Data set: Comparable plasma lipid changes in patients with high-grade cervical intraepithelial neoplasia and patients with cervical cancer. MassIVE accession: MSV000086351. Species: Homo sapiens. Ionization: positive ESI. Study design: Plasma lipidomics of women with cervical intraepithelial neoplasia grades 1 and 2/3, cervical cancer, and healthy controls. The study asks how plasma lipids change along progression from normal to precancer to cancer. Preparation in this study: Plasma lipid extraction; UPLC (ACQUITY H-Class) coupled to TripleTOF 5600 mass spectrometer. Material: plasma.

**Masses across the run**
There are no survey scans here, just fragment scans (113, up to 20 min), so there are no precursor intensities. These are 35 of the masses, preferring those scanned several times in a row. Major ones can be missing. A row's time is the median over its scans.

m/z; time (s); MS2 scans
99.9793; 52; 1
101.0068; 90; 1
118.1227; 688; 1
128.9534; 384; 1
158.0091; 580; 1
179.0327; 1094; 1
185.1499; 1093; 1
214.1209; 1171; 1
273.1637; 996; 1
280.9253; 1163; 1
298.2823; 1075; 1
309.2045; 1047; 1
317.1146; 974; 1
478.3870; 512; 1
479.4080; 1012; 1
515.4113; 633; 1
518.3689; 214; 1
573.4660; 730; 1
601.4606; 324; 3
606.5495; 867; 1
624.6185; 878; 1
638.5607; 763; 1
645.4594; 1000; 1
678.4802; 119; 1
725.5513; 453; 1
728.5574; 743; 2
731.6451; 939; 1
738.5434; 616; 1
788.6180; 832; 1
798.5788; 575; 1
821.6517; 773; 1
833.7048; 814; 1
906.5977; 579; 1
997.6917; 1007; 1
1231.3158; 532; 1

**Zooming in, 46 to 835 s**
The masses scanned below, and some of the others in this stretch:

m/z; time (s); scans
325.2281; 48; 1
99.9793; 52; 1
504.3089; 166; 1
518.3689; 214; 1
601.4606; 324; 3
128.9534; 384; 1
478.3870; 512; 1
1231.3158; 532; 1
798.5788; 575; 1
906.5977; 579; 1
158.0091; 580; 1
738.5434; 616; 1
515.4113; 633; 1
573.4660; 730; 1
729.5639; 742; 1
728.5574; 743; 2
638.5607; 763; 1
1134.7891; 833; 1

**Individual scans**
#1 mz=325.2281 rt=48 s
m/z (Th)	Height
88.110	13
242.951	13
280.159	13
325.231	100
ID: Ion formula probably C21H29N2O+. A better scan would help confirm this.

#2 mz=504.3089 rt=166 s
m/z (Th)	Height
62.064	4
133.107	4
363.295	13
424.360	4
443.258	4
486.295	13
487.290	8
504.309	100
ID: Mass differences fit H2O to 486.295. Ion formula probably C25H47NO7P+.

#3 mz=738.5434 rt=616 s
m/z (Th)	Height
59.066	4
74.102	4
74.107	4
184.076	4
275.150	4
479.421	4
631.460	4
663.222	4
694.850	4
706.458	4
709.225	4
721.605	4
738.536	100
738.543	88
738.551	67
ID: Ion formula probably C42H77NO7P+.

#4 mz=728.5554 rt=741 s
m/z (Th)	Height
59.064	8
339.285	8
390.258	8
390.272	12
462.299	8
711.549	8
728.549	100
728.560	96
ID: Ion formula probably C41H79NO7P+. Confidence 0.63.

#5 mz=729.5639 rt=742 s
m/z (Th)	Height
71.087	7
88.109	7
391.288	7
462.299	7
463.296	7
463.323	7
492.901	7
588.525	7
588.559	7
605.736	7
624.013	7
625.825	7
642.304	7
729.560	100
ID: Ion formula probably C41H79NO7P+. The selected precursor is its M+1 isotope peak.

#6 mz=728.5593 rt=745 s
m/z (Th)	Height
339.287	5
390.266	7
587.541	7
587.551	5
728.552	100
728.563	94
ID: Mass differences fit C2H8NO4P to 587.541. Ion C41H79NO7P+, likely [M+H]+ of C41H78NO7P; structure open. Confidence 0.82.

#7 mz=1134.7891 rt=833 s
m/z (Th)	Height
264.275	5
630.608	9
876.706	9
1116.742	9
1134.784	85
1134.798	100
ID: Ion formula probably C60H112NO18+. Confidence 0.63.
Candidates for C60H111NO18 [M+H]+, with the chance of each: CCCCCCCCC=CCCCCCCCCCCCCCC(=O)NC(COC1OC(CO)C(OC2OC(CO)C(OC3OC(CO)C(O)C(O)C3O)C(O)C2O)C(O)C1O)C(O)C=CCCCCCCCCCCCCC: 0.46 | not listed: 0.54

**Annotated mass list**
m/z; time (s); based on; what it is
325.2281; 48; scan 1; tentatively C21H29N2O+
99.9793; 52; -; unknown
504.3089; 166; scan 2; tentatively C25H47NO7P+
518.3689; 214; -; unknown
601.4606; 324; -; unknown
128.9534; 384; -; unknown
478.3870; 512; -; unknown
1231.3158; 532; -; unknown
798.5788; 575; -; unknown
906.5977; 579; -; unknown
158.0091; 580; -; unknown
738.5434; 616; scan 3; tentatively C42H77NO7P+
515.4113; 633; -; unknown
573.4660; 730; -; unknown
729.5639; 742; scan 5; perhaps an isotope peak of C41H79NO7P+
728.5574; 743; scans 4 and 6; probably C41H78NO7P [M+H]+
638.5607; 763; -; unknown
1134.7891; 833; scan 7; tentatively C60H112NO18+